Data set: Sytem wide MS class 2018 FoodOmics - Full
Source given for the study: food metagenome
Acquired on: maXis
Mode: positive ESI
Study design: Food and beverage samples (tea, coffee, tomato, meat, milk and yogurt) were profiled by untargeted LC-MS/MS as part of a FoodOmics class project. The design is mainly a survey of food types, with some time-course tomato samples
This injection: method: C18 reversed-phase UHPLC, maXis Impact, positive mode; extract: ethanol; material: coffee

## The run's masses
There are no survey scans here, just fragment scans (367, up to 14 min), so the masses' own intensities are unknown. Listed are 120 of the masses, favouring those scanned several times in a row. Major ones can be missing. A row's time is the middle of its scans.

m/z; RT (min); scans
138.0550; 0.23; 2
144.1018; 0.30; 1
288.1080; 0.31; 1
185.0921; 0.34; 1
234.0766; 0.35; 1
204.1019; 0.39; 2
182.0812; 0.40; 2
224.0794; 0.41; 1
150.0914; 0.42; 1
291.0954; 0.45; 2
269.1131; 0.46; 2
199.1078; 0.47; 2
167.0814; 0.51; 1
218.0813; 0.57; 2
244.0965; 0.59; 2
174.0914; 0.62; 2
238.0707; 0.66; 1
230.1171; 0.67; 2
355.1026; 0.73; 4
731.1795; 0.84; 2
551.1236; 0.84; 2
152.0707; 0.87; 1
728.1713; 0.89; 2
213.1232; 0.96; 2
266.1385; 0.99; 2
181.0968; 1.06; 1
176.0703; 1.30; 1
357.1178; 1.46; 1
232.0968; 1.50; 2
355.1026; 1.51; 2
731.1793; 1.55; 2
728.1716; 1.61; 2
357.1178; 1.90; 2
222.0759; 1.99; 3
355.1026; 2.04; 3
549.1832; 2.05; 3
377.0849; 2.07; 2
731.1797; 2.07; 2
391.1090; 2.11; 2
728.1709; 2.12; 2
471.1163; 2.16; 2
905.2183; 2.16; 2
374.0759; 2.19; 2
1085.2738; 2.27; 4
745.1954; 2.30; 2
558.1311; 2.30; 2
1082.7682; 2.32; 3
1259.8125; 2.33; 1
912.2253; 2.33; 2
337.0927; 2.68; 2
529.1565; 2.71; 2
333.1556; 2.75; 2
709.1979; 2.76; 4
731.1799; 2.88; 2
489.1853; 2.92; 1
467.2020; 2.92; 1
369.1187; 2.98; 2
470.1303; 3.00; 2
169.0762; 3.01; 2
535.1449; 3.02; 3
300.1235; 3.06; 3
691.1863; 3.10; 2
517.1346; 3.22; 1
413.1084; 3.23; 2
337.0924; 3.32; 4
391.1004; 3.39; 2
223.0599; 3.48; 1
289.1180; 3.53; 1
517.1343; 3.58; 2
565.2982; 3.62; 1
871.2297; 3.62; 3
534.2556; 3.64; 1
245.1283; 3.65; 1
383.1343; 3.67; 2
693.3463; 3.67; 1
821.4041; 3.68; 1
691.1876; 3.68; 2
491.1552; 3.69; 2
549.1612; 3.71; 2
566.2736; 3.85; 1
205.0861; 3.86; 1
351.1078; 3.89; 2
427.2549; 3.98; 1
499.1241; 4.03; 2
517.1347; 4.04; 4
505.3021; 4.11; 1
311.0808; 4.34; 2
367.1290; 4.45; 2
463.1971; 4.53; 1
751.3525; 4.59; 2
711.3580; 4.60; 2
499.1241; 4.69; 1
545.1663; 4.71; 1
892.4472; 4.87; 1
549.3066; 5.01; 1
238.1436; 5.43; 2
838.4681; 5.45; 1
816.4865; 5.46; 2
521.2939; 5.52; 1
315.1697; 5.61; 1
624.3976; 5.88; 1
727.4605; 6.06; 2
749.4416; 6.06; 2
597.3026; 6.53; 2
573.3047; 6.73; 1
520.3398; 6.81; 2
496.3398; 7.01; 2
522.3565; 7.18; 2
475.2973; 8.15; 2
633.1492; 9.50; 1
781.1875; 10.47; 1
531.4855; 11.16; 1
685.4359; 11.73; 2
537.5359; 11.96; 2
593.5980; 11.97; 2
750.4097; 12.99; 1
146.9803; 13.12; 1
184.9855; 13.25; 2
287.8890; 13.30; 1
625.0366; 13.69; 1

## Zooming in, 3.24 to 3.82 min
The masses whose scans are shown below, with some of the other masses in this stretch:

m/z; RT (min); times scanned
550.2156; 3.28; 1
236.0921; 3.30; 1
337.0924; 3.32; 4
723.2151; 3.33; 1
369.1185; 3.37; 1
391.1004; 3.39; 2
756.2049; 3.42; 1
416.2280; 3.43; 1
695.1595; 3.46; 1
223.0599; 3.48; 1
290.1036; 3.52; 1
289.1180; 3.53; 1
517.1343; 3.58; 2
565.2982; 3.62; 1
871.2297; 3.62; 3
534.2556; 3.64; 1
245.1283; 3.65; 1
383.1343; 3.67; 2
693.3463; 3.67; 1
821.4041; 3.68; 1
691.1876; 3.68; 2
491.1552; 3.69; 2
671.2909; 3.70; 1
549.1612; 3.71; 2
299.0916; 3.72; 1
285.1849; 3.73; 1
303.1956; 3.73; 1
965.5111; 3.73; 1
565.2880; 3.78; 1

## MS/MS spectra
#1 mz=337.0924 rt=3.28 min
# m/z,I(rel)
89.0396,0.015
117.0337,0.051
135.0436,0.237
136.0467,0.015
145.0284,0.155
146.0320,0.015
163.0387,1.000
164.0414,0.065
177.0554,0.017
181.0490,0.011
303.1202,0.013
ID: Ion C16H17O8+, likely [M+H]+ of C16H16O8; structure open.
Peak formulas, by exact mass:
- m/z 117.0337 C8H5O+
- m/z 135.0436 C8H7O2+
- m/z 145.0284 C9H5O2+
Ranked candidates for C16H16O8 [M+H]+:
- 14% Dactylifric acid, O=C(C=Cc1ccc(O)c(O)c1)OC1C=C(C(=O)O)CC(O)C1O
- 9% 3-Caffeoylquinic acid lactone, O=C(C=Cc1ccc(O)c(O)c1)OC1CC2(O)CC(OC2=O)C1O
- 7% 4-o-caffeoylshikimic acid, O=C(C=Cc1ccc(O)c(O)c1)OC1C(O)C=C(C(=O)O)CC1O
- 5% O=C(C=Cc1ccc(O)c(O)c1)OC12CC(O)C(O)C(C1)OC2=O
- 65% none of these

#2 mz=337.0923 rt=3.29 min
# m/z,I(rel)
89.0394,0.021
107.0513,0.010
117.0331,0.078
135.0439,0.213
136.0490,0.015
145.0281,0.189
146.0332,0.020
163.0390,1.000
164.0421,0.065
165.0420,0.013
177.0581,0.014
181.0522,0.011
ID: Ion C16H17O8+, likely [M+H]+ of C16H16O8; structure open.
Peak formulas, by exact mass:
- m/z 117.0331 C8H5O+
- m/z 135.0439 C8H7O2+
- m/z 145.0281 C9H5O2+
Ranked candidates for C16H16O8 [M+H]+:
- 14% Dactylifric acid, O=C(C=Cc1ccc(O)c(O)c1)OC1C=C(C(=O)O)CC(O)C1O
- 9% 3-Caffeoylquinic acid lactone, O=C(C=Cc1ccc(O)c(O)c1)OC1CC2(O)CC(OC2=O)C1O
- 7% 4-o-caffeoylshikimic acid, O=C(C=Cc1ccc(O)c(O)c1)OC1C(O)C=C(C(=O)O)CC1O
- 5% O=C(C=Cc1ccc(O)c(O)c1)OC12CC(O)C(O)C(C1)OC2=O
- 65% none of these

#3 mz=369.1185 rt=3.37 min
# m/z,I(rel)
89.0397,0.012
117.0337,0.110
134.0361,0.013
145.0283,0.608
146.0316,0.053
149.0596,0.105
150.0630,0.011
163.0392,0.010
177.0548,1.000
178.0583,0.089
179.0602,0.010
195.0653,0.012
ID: 3-O-Feruloylquinic acid, COc1cc(C=CC(=O)OC2CC(O)(C(=O)O)CC(O)C2O)ccc1O or a close isomer (C17H20O9, [M+H]+).
Peak formulas, by exact mass:
- m/z 117.0337 C8H5O+
- m/z 145.0283 C9H5O2+
- m/z 149.0596 C9H9O2+
- m/z 177.0548 C10H9O3+
Ranked candidates for C17H20O9 [M+H]+:
- 34% 3-O-Feruloylquinic acid, COc1cc(C=CC(=O)OC2CC(O)(C(=O)O)CC(O)C2O)ccc1O
- 8% COc1ccc(C=CC(=O)OC2CC(O)(C(=O)O)CC(O)C2O)cc1O
- 4% 4-Feruloylquinic acid, COc1cc(C=CC(=O)OC2C(O)CC(O)(C(=O)O)CC2O)ccc1O
- 54% none of these

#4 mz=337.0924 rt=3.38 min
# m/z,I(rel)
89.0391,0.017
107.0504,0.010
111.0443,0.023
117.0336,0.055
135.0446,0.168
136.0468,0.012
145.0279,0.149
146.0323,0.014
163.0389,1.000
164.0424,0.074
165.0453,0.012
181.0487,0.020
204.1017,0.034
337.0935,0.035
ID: Ion C16H17O8+, likely [M+H]+ of C16H16O8; structure open. Class: Cinnamic acids and derivatives.
Peak formulas, by exact mass:
- m/z 117.0336 C8H5O+
- m/z 135.0446 C8H7O2+
- m/z 145.0279 C9H5O2+
- m/z 337.0935 precursor
Ranked candidates for C16H16O8 [M+H]+:
- 14% Dactylifric acid, O=C(C=Cc1ccc(O)c(O)c1)OC1C=C(C(=O)O)CC(O)C1O
- 9% 3-Caffeoylquinic acid lactone, O=C(C=Cc1ccc(O)c(O)c1)OC1CC2(O)CC(OC2=O)C1O
- 7% 4-o-caffeoylshikimic acid, O=C(C=Cc1ccc(O)c(O)c1)OC1C(O)C=C(C(=O)O)CC1O
- 5% O=C(C=Cc1ccc(O)c(O)c1)OC12CC(O)C(O)C(C1)OC2=O
- 65% none of these

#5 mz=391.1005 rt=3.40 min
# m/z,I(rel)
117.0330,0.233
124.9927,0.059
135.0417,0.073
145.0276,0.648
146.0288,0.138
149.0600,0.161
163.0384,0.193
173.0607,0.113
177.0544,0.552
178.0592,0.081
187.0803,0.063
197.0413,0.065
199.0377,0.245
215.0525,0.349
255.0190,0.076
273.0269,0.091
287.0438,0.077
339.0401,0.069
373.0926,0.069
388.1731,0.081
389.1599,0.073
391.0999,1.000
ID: Comes out with scan 3, and the two masses fit one molecule, C17H20O9, as [M+H]+ there and [M+Na]+ here. Without that clue: [M+Na]+ of C17H20O9; a weak lead is COC1C(O)CC(O)(C(=O)O)CC1OC(=O)C=Cc1ccc(O)c(O)c1 or something close to it. This ion alone may not settle the call.
Peak formulas, by exact mass:
- m/z 117.0330 C8H5O+
- m/z 135.0417 C6H8NaO2+
- m/z 145.0276 C9H5O2+
- m/z 149.0600 C9H9O2+
- m/z 173.0607 C11H9O2+
- m/z 177.0544 C10H9O3+
- m/z 197.0413 C7H10NaO5+
- m/z 215.0525 C7H12NaO6+
- m/z 391.0999 precursor

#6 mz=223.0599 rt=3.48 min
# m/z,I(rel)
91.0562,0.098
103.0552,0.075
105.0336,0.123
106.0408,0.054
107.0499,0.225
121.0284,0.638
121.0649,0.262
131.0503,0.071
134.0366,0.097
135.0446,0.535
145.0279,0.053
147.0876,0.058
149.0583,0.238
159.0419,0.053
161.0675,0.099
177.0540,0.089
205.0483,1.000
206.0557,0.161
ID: Ion C11H11O5+, likely [M+H]+ of C11H10O5; structure open.
Peak formulas, by exact mass:
- m/z 103.0552 C8H7+
- m/z 105.0336 C7H5O+
- m/z 107.0499 C7H7O+
- m/z 121.0284 C7H5O2+
- m/z 121.0649 C8H9O+
- m/z 135.0446 C8H7O2+ (C3H4O3 lost)
- m/z 145.0279 C9H5O2+ (C2H6O3 lost)
- m/z 177.0540 C10H9O3+ (CH2O2 lost)

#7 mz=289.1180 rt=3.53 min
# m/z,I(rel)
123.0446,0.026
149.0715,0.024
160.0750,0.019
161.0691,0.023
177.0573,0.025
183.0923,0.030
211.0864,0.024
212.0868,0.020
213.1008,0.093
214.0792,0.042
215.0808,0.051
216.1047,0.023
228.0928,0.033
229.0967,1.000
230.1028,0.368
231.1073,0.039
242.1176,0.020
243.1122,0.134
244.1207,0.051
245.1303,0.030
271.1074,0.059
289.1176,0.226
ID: Ion C15H17N2O4+, likely [M+H]+ of C15H16N2O4; structure open.
Peak formulas, by exact mass:
- m/z 215.0808 C12H11N2O2+ (C3H6O2 lost)
- m/z 229.0967 C13H13N2O2+ (C2H4O2 lost)
- m/z 243.1122 C14H15N2O2+ (CH2O2 lost)
- m/z 271.1074 C15H15N2O3+ (H2O lost)
- m/z 289.1176 precursor

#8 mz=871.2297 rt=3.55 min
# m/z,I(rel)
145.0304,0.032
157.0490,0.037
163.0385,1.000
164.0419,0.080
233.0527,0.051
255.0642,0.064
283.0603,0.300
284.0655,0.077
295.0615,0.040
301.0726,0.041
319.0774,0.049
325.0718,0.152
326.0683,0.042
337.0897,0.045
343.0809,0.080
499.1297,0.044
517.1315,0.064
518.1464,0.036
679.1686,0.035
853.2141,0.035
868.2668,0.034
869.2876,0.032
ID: Ion formula probably C41H43O21+.
Peak formulas, by exact mass:
- m/z 255.0642 C15H11O4+
- m/z 283.0603 C16H11O5+
- m/z 325.0718 C18H13O6+
- m/z 343.0809 C18H15O7+
- m/z 499.1297 C18H27O16+

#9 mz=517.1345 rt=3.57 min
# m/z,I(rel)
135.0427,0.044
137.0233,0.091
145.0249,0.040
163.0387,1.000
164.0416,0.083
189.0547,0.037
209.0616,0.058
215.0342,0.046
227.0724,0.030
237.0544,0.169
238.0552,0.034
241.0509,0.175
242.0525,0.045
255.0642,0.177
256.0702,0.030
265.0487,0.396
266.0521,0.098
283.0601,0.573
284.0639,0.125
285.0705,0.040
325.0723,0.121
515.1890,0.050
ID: Ion C25H25O12+, likely [M+H]+ of C25H24O12; structure open.
Peak formulas, by exact mass:
- m/z 137.0233 C7H5O3+
- m/z 215.0342 C12H7O4+
- m/z 237.0544 C15H9O3+
- m/z 255.0642 C15H11O4+
- m/z 265.0487 C16H9O4+
- m/z 283.0601 C16H11O5+
Ranked candidates for C25H24O12 [M+H]+:
- 8% O=C(C=Cc1ccc2c(c1)OC(=O)CC(c1ccc(O)c(O)c1)O2)OC1CC(O)(C(=O)O)CC(O)C1O (in silico)
- 7% Cynarin, O=C(C=Cc1ccc(O)c(O)c1)OC1CC(OC(=O)C=Cc2ccc(O)c(O)c2)(C(=O)O)CC(O)C1O
- 6% 3,4-di-O-caffeoylquinic acid, O=C(C=Cc1ccc(O)c(O)c1)OC1CC(O)(C(=O)O)CC(O)C1OC(=O)C=Cc1ccc(O)c(O)c1
- 5% Isochlorogenic acid A, O=C(C=Cc1ccc(O)c(O)c1)OC1CC(O)(C(=O)O)CC(OC(=O)C=Cc2ccc(O)c(O)c2)C1O
- 74% none of these

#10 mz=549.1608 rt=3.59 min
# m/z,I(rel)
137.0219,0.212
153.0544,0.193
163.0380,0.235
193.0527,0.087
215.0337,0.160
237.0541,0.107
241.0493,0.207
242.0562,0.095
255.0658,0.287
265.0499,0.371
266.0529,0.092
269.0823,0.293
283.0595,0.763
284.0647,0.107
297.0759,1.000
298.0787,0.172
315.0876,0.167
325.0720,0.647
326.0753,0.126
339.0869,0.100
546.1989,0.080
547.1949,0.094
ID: Ion formula probably C26H29O13+.
Peak formulas, by exact mass:
- m/z 153.0544 C8H9O3+
- m/z 215.0337 C12H7O4+
- m/z 237.0541 C15H9O3+
- m/z 241.0493 C14H9O4+
- m/z 255.0658 C15H11O4+
- m/z 265.0499 C16H9O4+
- m/z 283.0595 C16H11O5+
- m/z 297.0759 C17H13O5+
- m/z 315.0876 C17H15O6+
- m/z 325.0720 C18H13O6+
- m/z 339.0869 C19H15O6+

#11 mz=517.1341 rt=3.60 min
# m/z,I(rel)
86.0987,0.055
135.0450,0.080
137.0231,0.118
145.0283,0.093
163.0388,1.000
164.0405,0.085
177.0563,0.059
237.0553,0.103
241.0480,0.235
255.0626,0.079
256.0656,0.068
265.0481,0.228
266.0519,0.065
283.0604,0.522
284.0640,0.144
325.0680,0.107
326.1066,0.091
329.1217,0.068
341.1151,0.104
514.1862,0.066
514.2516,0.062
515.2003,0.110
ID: Ranked ion formulas (unconfirmed): C19H26N4O11P+, score 0.09. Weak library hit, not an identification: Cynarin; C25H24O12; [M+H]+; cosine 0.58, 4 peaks.

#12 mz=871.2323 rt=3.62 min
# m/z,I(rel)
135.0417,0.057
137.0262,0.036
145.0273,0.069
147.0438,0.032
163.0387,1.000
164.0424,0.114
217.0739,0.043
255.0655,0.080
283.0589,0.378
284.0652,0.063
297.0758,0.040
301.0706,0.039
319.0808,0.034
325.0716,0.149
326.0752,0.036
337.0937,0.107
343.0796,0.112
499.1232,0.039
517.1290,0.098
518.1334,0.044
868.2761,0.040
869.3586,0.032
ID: Ion formula probably C41H43O21+.
Peak formulas, by exact mass:
- m/z 255.0655 C15H11O4+
- m/z 297.0758 C17H13O5+
- m/z 325.0716 C18H13O6+

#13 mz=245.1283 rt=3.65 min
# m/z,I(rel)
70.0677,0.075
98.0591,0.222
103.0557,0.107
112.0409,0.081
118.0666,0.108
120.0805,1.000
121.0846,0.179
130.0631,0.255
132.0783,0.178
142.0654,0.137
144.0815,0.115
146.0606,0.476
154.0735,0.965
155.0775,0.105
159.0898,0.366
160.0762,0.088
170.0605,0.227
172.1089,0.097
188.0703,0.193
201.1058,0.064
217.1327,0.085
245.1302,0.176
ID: [M+H]+ of C14H16N2O2; probably cyclo(L-Phe-D-Pro), O=C1NC(Cc2ccccc2)C(=O)N2CCCC12 or a near isomer.
Peak formulas, by exact mass:
- m/z 120.0805 C8H10N+
- m/z 142.0654 C10H8N+
- m/z 144.0815 C10H10N+
- m/z 146.0606 C9H8NO+ (C5H9NO lost)
- m/z 154.0735 C7H10N2O2+•
- m/z 160.0762 C10H10NO+ (C4H7NO lost)
- m/z 170.0605 C11H8NO+ (C3H9NO lost)
- m/z 188.0703 C11H10NO2+ (C3H7N lost)
- m/z 217.1327 C13H17N2O+ (CO lost)
- m/z 245.1302 precursor

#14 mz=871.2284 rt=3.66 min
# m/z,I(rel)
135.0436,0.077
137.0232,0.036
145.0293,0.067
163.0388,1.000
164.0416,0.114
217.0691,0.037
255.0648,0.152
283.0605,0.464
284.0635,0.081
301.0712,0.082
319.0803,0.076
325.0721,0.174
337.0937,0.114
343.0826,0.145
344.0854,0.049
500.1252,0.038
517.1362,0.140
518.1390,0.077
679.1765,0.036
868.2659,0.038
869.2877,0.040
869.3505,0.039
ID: Ion formula probably C41H43O21+.
Peak formulas, by exact mass:
- m/z 135.0436 C8H7O2+
- m/z 145.0293 C9H5O2+
- m/z 255.0648 C15H11O4+
- m/z 283.0605 C16H11O5+
- m/z 301.0712 C16H13O6+
- m/z 319.0803 C16H15O7+
- m/z 325.0721 C18H13O6+
- m/z 343.0826 C18H15O7+
- m/z 517.1362 C25H25O12+

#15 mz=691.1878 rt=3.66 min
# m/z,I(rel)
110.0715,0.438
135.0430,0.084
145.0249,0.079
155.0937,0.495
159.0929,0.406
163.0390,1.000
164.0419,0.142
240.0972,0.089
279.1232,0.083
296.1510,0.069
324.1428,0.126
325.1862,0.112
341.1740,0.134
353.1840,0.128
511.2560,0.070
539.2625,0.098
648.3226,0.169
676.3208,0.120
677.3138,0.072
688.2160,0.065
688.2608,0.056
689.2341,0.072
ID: Composition C32H35O17+; not identified further. This scan alone may not settle the call.

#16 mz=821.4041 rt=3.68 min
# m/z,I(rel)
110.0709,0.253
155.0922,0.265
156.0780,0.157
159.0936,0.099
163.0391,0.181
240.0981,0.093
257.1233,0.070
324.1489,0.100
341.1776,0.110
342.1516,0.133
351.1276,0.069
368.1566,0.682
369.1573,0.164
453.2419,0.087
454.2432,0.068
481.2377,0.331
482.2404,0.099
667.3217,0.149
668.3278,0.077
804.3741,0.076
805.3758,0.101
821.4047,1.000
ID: Ion formula probably C38H53N12O9+.
Peak formulas, by exact mass:
- m/z 110.0709 C5H8N3+
- m/z 155.0922 C6H11N4O+
- m/z 240.0981 C10H14N3O4+
- m/z 257.1233 C9H21O8+
- m/z 324.1489 C22H18N3+
- m/z 351.1276 C11H15N10O4+
- m/z 805.3758 C37H49N12O9+ (CH4 lost)
- m/z 821.4047 precursor

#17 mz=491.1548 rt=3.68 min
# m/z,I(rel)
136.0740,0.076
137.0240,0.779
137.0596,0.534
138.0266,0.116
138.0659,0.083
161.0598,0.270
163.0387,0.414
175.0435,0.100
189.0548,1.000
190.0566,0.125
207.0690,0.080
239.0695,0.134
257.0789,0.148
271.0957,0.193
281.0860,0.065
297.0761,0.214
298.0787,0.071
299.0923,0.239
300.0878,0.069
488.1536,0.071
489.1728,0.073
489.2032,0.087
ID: Composition C24H27O11+; not identified further.
Peak formulas, by exact mass:
- m/z 137.0240 C7H5O3+
- m/z 137.0596 C8H9O2+
- m/z 161.0598 C10H9O2+
- m/z 189.0548 C11H9O3+
- m/z 239.0695 C15H11O3+
- m/z 271.0957 C16H15O4+
- m/z 281.0860 C10H17O9+
- m/z 297.0761 C17H13O5+
- m/z 299.0923 C17H15O5+

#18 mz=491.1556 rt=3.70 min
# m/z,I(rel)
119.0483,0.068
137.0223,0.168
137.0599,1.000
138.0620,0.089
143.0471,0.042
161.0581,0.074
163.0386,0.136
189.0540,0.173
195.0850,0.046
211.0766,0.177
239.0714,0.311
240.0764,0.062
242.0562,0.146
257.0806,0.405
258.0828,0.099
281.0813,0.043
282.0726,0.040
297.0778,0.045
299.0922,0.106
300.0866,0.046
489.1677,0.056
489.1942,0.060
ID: Ion formula probably C24H27O11+. This scan alone may not settle the call.
Peak formulas, by exact mass:
- m/z 119.0483 C8H7O+
- m/z 137.0599 C8H9O2+
- m/z 189.0540 C11H9O3+
- m/z 257.0806 C15H13O4+
- m/z 281.0813 C17H13O4+
- m/z 299.0922 C17H15O5+

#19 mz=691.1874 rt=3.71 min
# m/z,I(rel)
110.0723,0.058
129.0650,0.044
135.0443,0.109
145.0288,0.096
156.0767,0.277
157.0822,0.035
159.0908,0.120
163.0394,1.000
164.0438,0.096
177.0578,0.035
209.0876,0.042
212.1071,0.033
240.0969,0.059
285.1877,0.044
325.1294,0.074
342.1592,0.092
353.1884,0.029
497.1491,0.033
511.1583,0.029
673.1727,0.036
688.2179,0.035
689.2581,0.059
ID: Ion C32H35O17+, likely [M+H]+ of C32H34O17; structure open.
Peak formulas, by exact mass:
- m/z 135.0443 C8H7O2+
- m/z 145.0288 C9H5O2+
- m/z 325.1294 C16H21O7+
Ranked candidates for C32H34O17 [M+H]+:
- 18% O=C(C=Cc1ccc(O)c(O)c1)OC1CC(O)(C(=O)OC2(C(=O)O)CC(O)C(O)C(OC(=O)C=Cc3ccc(O)c(O)c3)C2)CC(O)C1O
- 82% none of these

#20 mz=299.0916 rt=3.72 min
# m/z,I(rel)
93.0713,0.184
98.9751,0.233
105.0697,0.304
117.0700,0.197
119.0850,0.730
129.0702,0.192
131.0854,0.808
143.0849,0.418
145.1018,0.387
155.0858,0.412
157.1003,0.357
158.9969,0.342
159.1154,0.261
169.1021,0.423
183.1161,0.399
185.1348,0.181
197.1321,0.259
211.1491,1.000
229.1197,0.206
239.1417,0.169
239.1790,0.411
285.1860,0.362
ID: Ion formula probably C17H15O5+. The call may need more than this one scan.

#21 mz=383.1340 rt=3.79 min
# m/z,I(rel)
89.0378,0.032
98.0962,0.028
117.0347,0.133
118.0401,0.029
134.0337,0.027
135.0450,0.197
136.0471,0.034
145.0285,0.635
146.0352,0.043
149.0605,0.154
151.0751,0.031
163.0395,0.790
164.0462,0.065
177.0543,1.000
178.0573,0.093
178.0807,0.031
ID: Ion C18H23O9+, likely [M+H]+ of C18H22O9; structure open.
Peak formulas, by exact mass:
- m/z 135.0450 C8H7O2+
- m/z 145.0285 C9H5O2+
- m/z 149.0605 C9H9O2+
- m/z 177.0543 C10H9O3+
Ranked candidates for C18H22O9 [M+H]+:
- 44% Ethyl chlorogenate, CCOC(=O)C1(O)CC(O)C(O)C(OC(=O)C=Cc2ccc(O)c(O)c2)C1
- 6% Ethyl 4-O-caffeoylquinate, CCOC(=O)C1(O)CC(O)C(OC(=O)C=Cc2ccc(O)c(O)c2)C(O)C1
- 3% COC(=O)C1(O)CC(O)C(OC(=O)C=Cc2ccc(O)c(OC)c2)C(O)C1
- 47% none of these

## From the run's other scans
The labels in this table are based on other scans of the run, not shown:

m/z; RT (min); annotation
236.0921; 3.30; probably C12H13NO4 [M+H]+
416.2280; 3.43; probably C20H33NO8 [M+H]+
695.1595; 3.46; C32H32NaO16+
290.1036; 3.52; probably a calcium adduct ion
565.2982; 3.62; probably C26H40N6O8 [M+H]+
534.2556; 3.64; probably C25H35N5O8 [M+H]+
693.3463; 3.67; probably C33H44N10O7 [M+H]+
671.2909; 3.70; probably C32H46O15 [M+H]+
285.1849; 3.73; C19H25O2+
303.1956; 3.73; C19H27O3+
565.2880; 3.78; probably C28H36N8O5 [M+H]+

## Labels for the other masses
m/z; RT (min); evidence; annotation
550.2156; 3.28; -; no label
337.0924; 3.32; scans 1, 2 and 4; probably C16H16O8 [M+H]+
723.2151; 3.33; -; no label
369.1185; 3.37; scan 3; 3-O-Feruloylquinic acid or an isomer, C17H20O9 [M+H]+
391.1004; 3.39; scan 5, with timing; tentatively COC1C(O)CC(O)(C(=O)O)CC1OC(=O)C=Cc1ccc(O)c(O)c1 or an isomer, C17H20O9 [M+Na]+, though it may just be [M+Na]+ of the molecule that gives 369.1185 (3-O-Feruloylquinic acid or an isomer)
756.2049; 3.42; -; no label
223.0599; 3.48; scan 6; probably C11H10O5 [M+H]+
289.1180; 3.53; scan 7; probably C15H16N2O4 [M+H]+
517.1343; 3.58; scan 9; probably C25H24O12 [M+H]+
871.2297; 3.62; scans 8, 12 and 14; tentatively C41H43O21+
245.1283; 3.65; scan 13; likely cyclo(L-Phe-D-Pro) or an isomer, C14H16N2O2 [M+H]+
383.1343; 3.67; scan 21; probably C18H22O9 [M+H]+
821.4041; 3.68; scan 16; tentatively C38H53N12O9+
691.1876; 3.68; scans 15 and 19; probably C32H34O17 [M+H]+
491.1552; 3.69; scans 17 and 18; C24H27O11+
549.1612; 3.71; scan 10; tentatively C26H29O13+
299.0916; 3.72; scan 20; tentatively C17H15O5+
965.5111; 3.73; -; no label